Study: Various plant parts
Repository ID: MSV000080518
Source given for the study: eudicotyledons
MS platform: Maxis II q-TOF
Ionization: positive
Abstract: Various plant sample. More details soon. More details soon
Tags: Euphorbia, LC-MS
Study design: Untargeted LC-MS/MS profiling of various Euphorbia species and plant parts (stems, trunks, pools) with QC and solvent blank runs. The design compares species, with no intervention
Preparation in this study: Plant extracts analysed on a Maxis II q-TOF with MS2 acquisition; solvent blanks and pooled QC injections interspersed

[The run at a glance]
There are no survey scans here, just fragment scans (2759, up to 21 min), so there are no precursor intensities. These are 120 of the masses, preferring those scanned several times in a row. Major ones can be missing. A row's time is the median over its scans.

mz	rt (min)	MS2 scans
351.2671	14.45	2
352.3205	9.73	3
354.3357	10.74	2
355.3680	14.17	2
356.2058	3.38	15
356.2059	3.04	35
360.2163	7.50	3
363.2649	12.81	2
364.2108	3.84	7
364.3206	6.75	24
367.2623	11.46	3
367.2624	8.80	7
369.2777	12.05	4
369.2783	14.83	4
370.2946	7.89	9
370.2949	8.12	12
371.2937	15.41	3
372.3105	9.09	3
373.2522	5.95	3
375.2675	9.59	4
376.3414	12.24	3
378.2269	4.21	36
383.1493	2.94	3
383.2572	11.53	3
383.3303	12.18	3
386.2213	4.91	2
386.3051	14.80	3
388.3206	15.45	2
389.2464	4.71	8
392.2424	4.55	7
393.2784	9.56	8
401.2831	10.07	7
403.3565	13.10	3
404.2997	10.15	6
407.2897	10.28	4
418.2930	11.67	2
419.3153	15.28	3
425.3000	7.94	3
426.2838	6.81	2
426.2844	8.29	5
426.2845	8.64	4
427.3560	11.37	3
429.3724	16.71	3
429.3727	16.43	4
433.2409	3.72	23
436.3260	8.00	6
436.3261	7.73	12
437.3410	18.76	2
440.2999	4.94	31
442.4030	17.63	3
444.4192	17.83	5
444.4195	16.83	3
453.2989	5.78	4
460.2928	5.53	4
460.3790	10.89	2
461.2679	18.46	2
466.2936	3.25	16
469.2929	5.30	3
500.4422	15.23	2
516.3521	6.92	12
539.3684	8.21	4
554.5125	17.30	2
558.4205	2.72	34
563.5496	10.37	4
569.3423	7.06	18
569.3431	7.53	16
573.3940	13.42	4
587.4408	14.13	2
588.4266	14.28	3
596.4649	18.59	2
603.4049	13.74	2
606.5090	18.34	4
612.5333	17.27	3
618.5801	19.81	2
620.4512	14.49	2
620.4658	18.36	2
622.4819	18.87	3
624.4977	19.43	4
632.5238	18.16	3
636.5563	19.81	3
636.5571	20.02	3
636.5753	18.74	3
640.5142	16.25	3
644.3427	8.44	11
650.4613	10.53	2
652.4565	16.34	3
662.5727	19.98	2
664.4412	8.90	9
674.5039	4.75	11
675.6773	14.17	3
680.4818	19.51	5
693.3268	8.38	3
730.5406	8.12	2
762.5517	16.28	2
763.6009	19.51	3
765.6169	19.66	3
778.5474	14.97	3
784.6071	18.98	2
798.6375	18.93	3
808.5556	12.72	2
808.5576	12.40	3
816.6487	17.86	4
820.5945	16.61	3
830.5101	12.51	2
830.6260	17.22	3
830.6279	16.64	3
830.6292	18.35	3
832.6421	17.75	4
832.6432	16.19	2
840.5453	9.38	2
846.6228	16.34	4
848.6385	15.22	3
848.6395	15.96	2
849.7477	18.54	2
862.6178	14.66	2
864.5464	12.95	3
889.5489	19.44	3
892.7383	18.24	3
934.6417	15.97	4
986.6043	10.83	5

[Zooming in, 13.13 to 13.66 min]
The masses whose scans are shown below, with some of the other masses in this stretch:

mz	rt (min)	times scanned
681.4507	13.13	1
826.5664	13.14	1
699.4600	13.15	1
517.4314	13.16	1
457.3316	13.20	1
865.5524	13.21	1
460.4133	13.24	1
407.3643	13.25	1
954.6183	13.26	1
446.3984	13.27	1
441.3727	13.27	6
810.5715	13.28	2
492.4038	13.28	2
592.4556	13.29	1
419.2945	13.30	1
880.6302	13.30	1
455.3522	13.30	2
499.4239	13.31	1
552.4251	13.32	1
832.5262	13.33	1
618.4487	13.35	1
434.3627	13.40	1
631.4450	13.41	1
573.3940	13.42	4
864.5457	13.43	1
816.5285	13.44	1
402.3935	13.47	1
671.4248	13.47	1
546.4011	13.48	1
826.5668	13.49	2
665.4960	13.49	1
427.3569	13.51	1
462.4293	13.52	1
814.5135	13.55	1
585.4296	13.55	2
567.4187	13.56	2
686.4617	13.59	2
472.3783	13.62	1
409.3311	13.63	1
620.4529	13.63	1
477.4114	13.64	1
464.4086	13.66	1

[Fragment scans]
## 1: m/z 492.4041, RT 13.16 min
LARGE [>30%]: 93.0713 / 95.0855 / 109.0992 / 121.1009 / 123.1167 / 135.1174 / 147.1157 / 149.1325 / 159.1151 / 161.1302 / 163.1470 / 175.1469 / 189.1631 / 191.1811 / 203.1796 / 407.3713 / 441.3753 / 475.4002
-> Ion formula C30H54NO4+; adduct and structure open.
Fragment ions: 95.0855 = C7H11+; 163.1470 = C12H19+; 189.1631 = C14H21+; 203.1796 = C15H23+; 475.4002 = C30H53NO3+•

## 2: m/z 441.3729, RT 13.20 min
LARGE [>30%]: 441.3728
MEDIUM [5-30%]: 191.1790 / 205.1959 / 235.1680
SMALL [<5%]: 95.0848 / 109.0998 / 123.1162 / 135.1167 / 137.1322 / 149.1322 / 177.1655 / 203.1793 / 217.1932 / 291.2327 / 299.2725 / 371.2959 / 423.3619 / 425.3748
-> C30H49O2+; most likely C30H48O2 as [M+H]+. No structure assigned.
Fragment ions: 95.0848 = C7H11+; 109.0998 = C8H13+; 137.1322 = C10H17+; 191.1790 = C14H23+; 203.1793 = C15H23+; 235.1680 = C15H23O2+; 299.2725 = C22H35+; 423.3619 = C30H47O+ (loss of H2O); 441.3728 = precursor

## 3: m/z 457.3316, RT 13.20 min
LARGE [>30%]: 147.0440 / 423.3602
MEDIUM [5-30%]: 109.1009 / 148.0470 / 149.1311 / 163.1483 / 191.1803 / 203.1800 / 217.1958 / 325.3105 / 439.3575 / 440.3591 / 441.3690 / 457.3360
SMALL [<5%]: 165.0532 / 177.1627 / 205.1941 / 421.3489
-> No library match. No confident formula. Low-mass fragments fit 163.1483 C12H19+, 109.1009 C8H13+.

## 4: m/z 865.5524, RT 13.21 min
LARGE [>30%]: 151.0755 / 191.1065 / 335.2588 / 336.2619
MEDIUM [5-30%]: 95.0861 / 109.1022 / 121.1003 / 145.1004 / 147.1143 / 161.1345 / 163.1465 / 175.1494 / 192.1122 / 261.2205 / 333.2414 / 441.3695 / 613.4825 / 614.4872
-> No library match. No confident formula. Low-mass fragments fit 151.0755 C9H11O2+, 145.1004 C11H13+.

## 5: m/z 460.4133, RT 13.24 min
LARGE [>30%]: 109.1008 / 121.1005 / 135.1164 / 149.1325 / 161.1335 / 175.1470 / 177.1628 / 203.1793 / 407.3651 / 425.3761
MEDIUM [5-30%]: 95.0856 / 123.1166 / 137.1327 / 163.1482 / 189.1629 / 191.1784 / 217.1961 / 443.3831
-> C30H54NO2+; most likely C30H50O2 as [M+NH4]+. No structure assigned. Class: Prenol lipids.
Possible structures for C30H50O2 [M+NH4]+ (probability): diepoxysqualene, CC(=CCCC=C(C)CCC=C(C)CCC1OC1(C)C)CCC=C(C)CCC1OC1(C)C, p=10%; CC(=CCCC=C(C)CCC1OC1(C)C)CCC=C(C)CCC=C(C)CCC1OC1(C)C, p=4%; Lup-20(29)-ene-2alpha,3beta-diol, C=C(C)C1CCC2(C)CCC3(C)C(CCC4C5(C)CC(O)C(O)C(C)(C)C5CCC43C)C12, p=3%; something else, p=83%
Fragment ions: 95.0856 = C7H11+; 109.1008 = C8H13+; 137.1327 = C10H17+; 163.1482 = C12H19+; 177.1628 = C13H21+; 189.1629 = C14H21+; 191.1784 = C14H23+; 203.1793 = C15H23+; 407.3651 = C30H47+ (loss of 2 H2O + NH3); 425.3761 = C30H49O+ (loss of H2O + NH3)

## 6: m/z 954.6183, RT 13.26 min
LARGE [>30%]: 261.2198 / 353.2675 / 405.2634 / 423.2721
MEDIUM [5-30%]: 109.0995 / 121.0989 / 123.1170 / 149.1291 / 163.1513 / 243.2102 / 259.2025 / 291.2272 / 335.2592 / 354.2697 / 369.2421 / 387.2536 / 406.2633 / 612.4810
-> Tentative composition C48H94NO13P2+.
Fragment ions: 243.2102 = C18H27+; 261.2198 = C18H29O+; 335.2592 = C24H33N+•; 353.2675 = C21H37O4+; 369.2421 = C24H33O3+; 405.2634 = C24H37O5+; 423.2721 = C24H39O6+; 612.4810 = C35H66NO7+

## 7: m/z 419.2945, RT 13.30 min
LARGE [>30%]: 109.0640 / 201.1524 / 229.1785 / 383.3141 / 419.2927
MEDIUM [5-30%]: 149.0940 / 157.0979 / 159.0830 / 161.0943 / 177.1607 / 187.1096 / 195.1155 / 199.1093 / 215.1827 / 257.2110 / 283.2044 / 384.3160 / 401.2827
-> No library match. No confident formula. Precursor loses H2O to 401.2827.

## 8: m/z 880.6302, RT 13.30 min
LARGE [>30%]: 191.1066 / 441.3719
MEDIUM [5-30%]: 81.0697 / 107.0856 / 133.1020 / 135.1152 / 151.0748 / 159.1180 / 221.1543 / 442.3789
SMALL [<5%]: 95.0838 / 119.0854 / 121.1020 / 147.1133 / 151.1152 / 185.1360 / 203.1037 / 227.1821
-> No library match. No confident formula. Low-mass fragments fit 107.0856 C8H11+, 81.0697 C6H9+.

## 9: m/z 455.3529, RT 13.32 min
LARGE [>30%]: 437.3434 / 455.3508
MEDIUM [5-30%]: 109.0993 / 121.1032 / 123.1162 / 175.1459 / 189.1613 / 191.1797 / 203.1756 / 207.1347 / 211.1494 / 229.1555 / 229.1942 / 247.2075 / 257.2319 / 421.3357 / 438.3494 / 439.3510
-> Ion formula C30H47O3+; adduct and structure open. This scan alone may not settle the call.

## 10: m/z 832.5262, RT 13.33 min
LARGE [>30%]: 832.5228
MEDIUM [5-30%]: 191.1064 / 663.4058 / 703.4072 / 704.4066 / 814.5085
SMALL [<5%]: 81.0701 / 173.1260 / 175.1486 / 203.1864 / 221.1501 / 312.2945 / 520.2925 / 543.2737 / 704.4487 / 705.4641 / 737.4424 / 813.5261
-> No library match. No confident formula. Low-mass fragments fit 81.0701 C6H9+.

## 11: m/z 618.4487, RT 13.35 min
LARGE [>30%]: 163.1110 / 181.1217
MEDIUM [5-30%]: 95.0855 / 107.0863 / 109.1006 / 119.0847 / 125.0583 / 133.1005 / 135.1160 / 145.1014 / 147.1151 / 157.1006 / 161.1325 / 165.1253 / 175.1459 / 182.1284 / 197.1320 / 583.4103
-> C40H60NO4+; most likely C40H56O4 as [M+NH4]+. No structure assigned.
Fragment ions: 95.0855 = C7H11+; 109.1006 = C8H13+; 119.0847 = C9H11+; 125.0583 = C7H9O2+; 145.1014 = C11H13+; 157.1006 = C12H13+; 163.1110 = C11H15O+; 181.1217 = C11H17O2+; 197.1320 = C15H17+; 583.4103 = C40H55O3+ (loss of H2O + NH3)

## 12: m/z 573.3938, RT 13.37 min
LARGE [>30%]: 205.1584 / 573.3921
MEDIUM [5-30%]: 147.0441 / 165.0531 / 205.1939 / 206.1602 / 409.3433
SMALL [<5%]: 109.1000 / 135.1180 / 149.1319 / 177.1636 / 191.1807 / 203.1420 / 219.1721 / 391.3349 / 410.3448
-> Tentative composition C38H53O4+.
Fragment ions: 147.0441 = C9H7O2+; 165.0531 = C9H9O3+; 205.1584 = C14H21O+; 205.1939 = C15H25+; 409.3433 = C29H45O+; 573.3921 = precursor

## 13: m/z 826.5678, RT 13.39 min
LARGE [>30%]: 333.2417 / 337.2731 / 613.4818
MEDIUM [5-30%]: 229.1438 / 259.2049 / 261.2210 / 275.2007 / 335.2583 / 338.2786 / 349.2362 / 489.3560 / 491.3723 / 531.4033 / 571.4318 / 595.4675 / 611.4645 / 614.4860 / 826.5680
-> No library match. No confident formula.

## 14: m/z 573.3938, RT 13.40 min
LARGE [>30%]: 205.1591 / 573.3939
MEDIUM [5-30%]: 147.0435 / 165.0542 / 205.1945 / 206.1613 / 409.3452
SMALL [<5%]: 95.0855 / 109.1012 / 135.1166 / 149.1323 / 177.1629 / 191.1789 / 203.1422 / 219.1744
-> Tentative composition C38H53O4+.

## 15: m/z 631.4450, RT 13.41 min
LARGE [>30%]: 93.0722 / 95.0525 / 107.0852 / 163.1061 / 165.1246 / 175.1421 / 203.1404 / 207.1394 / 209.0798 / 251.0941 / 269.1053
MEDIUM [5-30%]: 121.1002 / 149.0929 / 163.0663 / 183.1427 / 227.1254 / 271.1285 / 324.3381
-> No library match. No confident formula. Low-mass fragments fit 107.0852 C8H11+.

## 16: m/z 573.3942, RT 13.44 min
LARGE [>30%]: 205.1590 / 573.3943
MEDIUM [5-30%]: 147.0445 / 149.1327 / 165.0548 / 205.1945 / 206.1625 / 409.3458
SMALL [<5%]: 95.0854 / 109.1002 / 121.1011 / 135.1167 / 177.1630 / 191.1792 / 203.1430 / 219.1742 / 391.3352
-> Tentative composition C38H53O4+.

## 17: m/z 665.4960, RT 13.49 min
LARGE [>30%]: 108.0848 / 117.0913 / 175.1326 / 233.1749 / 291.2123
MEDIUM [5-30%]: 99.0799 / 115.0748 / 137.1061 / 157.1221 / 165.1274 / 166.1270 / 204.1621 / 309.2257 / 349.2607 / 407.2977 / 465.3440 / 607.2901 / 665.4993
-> Tentative composition C37H70NaO8+.
Fragment ions: 99.0799 = C6H11O+; 115.0748 = C6H11O2+; 117.0913 = C6H13O2+; 157.1221 = C9H17O2+; 165.1274 = C11H17O+; 175.1326 = C9H19O3+; 233.1749 = C12H25O4+; 309.2257 = C15H33O6+; 407.2977 = C21H43O7+; 665.4993 = precursor

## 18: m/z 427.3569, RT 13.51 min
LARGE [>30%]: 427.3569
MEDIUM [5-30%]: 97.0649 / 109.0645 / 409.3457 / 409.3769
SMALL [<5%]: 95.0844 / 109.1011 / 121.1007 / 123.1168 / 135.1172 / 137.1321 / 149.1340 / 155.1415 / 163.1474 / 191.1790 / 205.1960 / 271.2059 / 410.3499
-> Tentative composition C29H47O2+.
Possible structures for C29H46O2 [M+H]+ (probability): CC(C)=CC(=O)CC(C)C1CCC2C3CC=C4C(C)(C)C(O)CCC4(C)C3CCC12C, p=14%; CC1CC2=CC(=O)CCC2(C)C2CCC3(C)C(C(C)CCC4(C)OC4(C)C)CCC3C12, p=12%; CCC(CCC(C)C1CCC2C3CCC4=CC(=O)CCC4(C)C3CCC12C)C(C)C=O, p=11%; CC(C)CC(=O)CCC(C)C1CCC2C3C(C)CC4=CC(=O)CCC4(C)C3CCC12C, p=9%; CC(C)=CCCC(C)C1CCC2C3CC=C4C(C)(C)C(=O)C(O)CC4(C)C3CCC12C, p=8%; something else, p=46%
Fragment ions: 95.0844 = C7H11+; 97.0649 = C6H9O+; 109.0645 = C7H9O+; 109.1011 = C8H13+; 137.1321 = C10H17+; 155.1415 = C10H19O+; 163.1474 = C12H19+; 191.1790 = C14H23+; 271.2059 = C19H27O+; 409.3457 = C29H45O+ (loss of H2O); 427.3569 = precursor

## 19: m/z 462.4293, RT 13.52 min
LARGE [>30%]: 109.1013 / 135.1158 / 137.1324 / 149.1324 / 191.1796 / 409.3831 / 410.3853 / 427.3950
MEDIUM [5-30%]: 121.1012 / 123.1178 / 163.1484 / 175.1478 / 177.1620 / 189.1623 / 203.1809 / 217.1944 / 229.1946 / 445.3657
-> C30H56NO2+; most likely C30H52O2 as [M+NH4]+. No structure assigned.
Fragment ions: 109.1013 = C8H13+; 137.1324 = C10H17+; 163.1484 = C12H19+; 189.1623 = C14H21+; 191.1796 = C14H23+; 217.1944 = C16H25+; 229.1946 = C17H25+; 409.3831 = C30H49+ (loss of 2 H2O + NH3)

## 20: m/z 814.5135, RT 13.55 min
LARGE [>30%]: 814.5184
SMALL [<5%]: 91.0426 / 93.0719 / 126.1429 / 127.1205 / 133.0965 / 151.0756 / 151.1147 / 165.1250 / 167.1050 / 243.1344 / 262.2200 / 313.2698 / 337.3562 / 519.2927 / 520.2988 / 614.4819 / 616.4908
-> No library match. No confident formula. Low-mass fragments fit 151.0756 C9H11O2+.

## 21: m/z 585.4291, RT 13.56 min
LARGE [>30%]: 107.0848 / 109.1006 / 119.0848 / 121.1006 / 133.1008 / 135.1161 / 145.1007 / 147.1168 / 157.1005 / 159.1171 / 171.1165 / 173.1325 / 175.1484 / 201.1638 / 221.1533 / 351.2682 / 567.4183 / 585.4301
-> C40H57O3+; most likely C40H56O3 as [M+H]+. No structure assigned. Class: Prenol lipids.
Possible structures for C40H56O3 [M+H]+ (probability): Antheraxanthin, CC(C=CC=C(C)C=CC1=C(C)CC(O)CC1(C)C)=CC=CC=C(C)C=CC=C(C)C=CC12OC1(C)CC(O)CC2(C)C, p=24%; capsanthin, CC(C=CC=C(C)C=CC(=O)C1(C)CC(O)CC1(C)C)=CC=CC=C(C)C=CC=C(C)C=CC1=C(C)CC(O)CC1(C)C, p=21%; CC(=O)CCCC(C)(C)C(=O)C=CC(C)=CC=CC(C)=CC=CC=C(C)C=CC=C(C)C=CC12OC1(C)CCCC2(C)C, p=4%; something else, p=51%
Fragment ions: 107.0848 = C8H11+; 109.1006 = C8H13+; 119.0848 = C9H11+; 145.1007 = C11H13+; 157.1005 = C12H13+; 159.1171 = C12H15+; 171.1165 = C13H15+; 201.1638 = C15H21+; 221.1533 = C14H21O2+; 351.2682 = C25H35O+; 567.4183 = C40H55O2+ (loss of H2O); 585.4301 = precursor

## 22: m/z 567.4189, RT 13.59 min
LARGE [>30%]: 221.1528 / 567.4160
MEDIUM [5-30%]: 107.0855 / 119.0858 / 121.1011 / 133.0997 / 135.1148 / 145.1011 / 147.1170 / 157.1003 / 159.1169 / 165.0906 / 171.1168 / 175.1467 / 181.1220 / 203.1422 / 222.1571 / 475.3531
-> C40H55O2+; most likely C40H54O2 as [M+H]+. No structure assigned. Class: Prenol lipids.
Possible structures for C40H54O2 [M+H]+ (probability): Diatoxanthin, CC(C#CC1=C(C)CC(O)CC1(C)C)=CC=CC(C)=CC=CC=C(C)C=CC=C(C)C=CC1=C(C)CC(O)CC1(C)C, p=7%; CC(C#CC1=C(C)CCCC1(C)C)=CC=CC(C)=CC=CC=C(C)C=CC=C(C)C=CC12OC(CC1(C)C)CC2(C)O (in silico), p=3%; something else, p=90%
Fragment ions: 107.0855 = C8H11+; 119.0858 = C9H11+; 145.1011 = C11H13+; 157.1003 = C12H13+; 159.1169 = C12H15+; 165.0906 = C10H13O2+; 171.1168 = C13H15+; 181.1220 = C11H17O2+; 203.1422 = C14H19O+; 221.1528 = C14H21O2+; 475.3531 = C33H47O2+ (loss of C7H8); 567.4160 = precursor

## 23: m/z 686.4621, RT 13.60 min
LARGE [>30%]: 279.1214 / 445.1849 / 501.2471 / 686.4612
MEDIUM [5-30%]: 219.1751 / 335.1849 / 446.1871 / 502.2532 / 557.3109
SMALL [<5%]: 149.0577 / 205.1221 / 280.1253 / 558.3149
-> C40H64NO8+; most likely C40H60O8 as [M+NH4]+. No structure assigned.
Possible structures for C40H60O8 [M+NH4]+ (probability): CC(C)(C)c1cc(CCC(=O)OCC2(COC(=O)CCc3cc(C(C)(C)C)c(O)c(C(C)(C)C)c3)COCOC2)cc(C(C)(C)C)c1O (in silico), p=17%; something else, p=83%
Fragment ions: 279.1214 = C15H19O5+; 335.1849 = C19H27O5+; 445.1849 = C24H29O8+; 501.2471 = C28H37O8+; 557.3109 = C32H45O8+; 686.4612 = precursor

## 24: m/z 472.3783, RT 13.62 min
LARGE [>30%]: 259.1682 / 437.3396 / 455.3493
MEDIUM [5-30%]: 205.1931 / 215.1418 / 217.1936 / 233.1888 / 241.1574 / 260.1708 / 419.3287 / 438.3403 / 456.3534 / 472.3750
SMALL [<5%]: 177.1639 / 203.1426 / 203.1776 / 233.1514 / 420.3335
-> Ion formula C30H50NO3+; adduct and structure open.
Fragment ions: 203.1426 = C14H19O+; 215.1418 = C15H19O+; 217.1936 = C16H25+; 233.1888 = C16H25O+; 241.1574 = C17H21O+; 259.1682 = C17H23O2+; 419.3287 = C30H43O+ (loss of 2 H2O + NH3); 437.3396 = C30H45O2+ (loss of H2O + NH3); 455.3493 = C30H47O3+ (loss of NH3); 472.3750 = precursor

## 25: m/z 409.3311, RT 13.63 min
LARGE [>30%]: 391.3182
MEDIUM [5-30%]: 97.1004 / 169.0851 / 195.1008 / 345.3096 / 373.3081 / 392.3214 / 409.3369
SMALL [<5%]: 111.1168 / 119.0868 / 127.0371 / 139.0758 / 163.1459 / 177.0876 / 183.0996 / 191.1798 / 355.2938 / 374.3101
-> C25H45O4+; most likely C25H44O4 as [M+H]+. No structure assigned.
Fragment ions: 97.1004 = C7H13+; 139.0758 = C8H11O2+; 169.0851 = C9H13O3+; 195.1008 = C11H15O3+; 373.3081 = C25H41O2+ (loss of 2 H2O); 391.3182 = C25H43O3+ (loss of H2O)

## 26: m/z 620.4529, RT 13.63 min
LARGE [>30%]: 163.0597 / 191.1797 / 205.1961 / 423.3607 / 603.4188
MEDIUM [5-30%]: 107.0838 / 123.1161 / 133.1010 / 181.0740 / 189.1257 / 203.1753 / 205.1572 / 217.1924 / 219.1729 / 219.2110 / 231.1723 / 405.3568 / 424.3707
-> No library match. No confident formula.

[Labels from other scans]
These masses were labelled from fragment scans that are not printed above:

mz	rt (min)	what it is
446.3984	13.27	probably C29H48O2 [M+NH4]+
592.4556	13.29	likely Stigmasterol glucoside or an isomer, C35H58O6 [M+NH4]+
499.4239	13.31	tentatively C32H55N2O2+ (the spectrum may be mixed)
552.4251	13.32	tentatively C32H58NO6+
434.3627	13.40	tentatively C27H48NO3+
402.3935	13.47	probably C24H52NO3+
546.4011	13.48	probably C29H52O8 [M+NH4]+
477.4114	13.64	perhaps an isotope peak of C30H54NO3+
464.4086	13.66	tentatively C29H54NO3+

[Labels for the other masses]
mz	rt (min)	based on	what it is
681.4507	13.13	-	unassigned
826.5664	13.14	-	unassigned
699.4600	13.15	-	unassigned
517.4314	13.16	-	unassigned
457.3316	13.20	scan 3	unassigned
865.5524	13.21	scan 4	unassigned
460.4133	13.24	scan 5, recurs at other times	probably C30H50O2 [M+NH4]+ (perhaps background, or a peak's tail)
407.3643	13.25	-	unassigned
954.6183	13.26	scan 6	tentatively C48H94NO13P2+
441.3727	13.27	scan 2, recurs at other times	probably C30H48O2 [M+H]+ (perhaps background, or a peak's tail)
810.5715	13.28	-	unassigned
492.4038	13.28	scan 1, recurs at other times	C30H54NO4+ (perhaps background, or a peak's tail)
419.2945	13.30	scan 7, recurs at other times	unassigned (perhaps background, or a peak's tail)
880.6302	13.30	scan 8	unassigned
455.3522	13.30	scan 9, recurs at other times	probably C30H47O3+ (perhaps background, or a peak's tail)
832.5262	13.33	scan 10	unassigned
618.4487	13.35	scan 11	probably C40H56O4 [M+NH4]+
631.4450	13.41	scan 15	unassigned
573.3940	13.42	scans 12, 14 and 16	tentatively C38H53O4+
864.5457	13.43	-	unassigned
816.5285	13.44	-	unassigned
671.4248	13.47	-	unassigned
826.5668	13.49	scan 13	unassigned
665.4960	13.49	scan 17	tentatively C37H70NaO8+
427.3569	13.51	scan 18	tentatively C29H47O2+
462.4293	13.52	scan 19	probably C30H52O2 [M+NH4]+
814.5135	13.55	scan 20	unassigned
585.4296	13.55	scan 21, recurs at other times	probably C40H56O3 [M+H]+ (perhaps background, or a peak's tail)
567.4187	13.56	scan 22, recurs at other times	probably C40H54O2 [M+H]+ (perhaps background, or a peak's tail)
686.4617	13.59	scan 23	probably C40H60O8 [M+NH4]+
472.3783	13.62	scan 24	C30H50NO3+
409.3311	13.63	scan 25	probably C25H44O4 [M+H]+
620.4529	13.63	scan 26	unassigned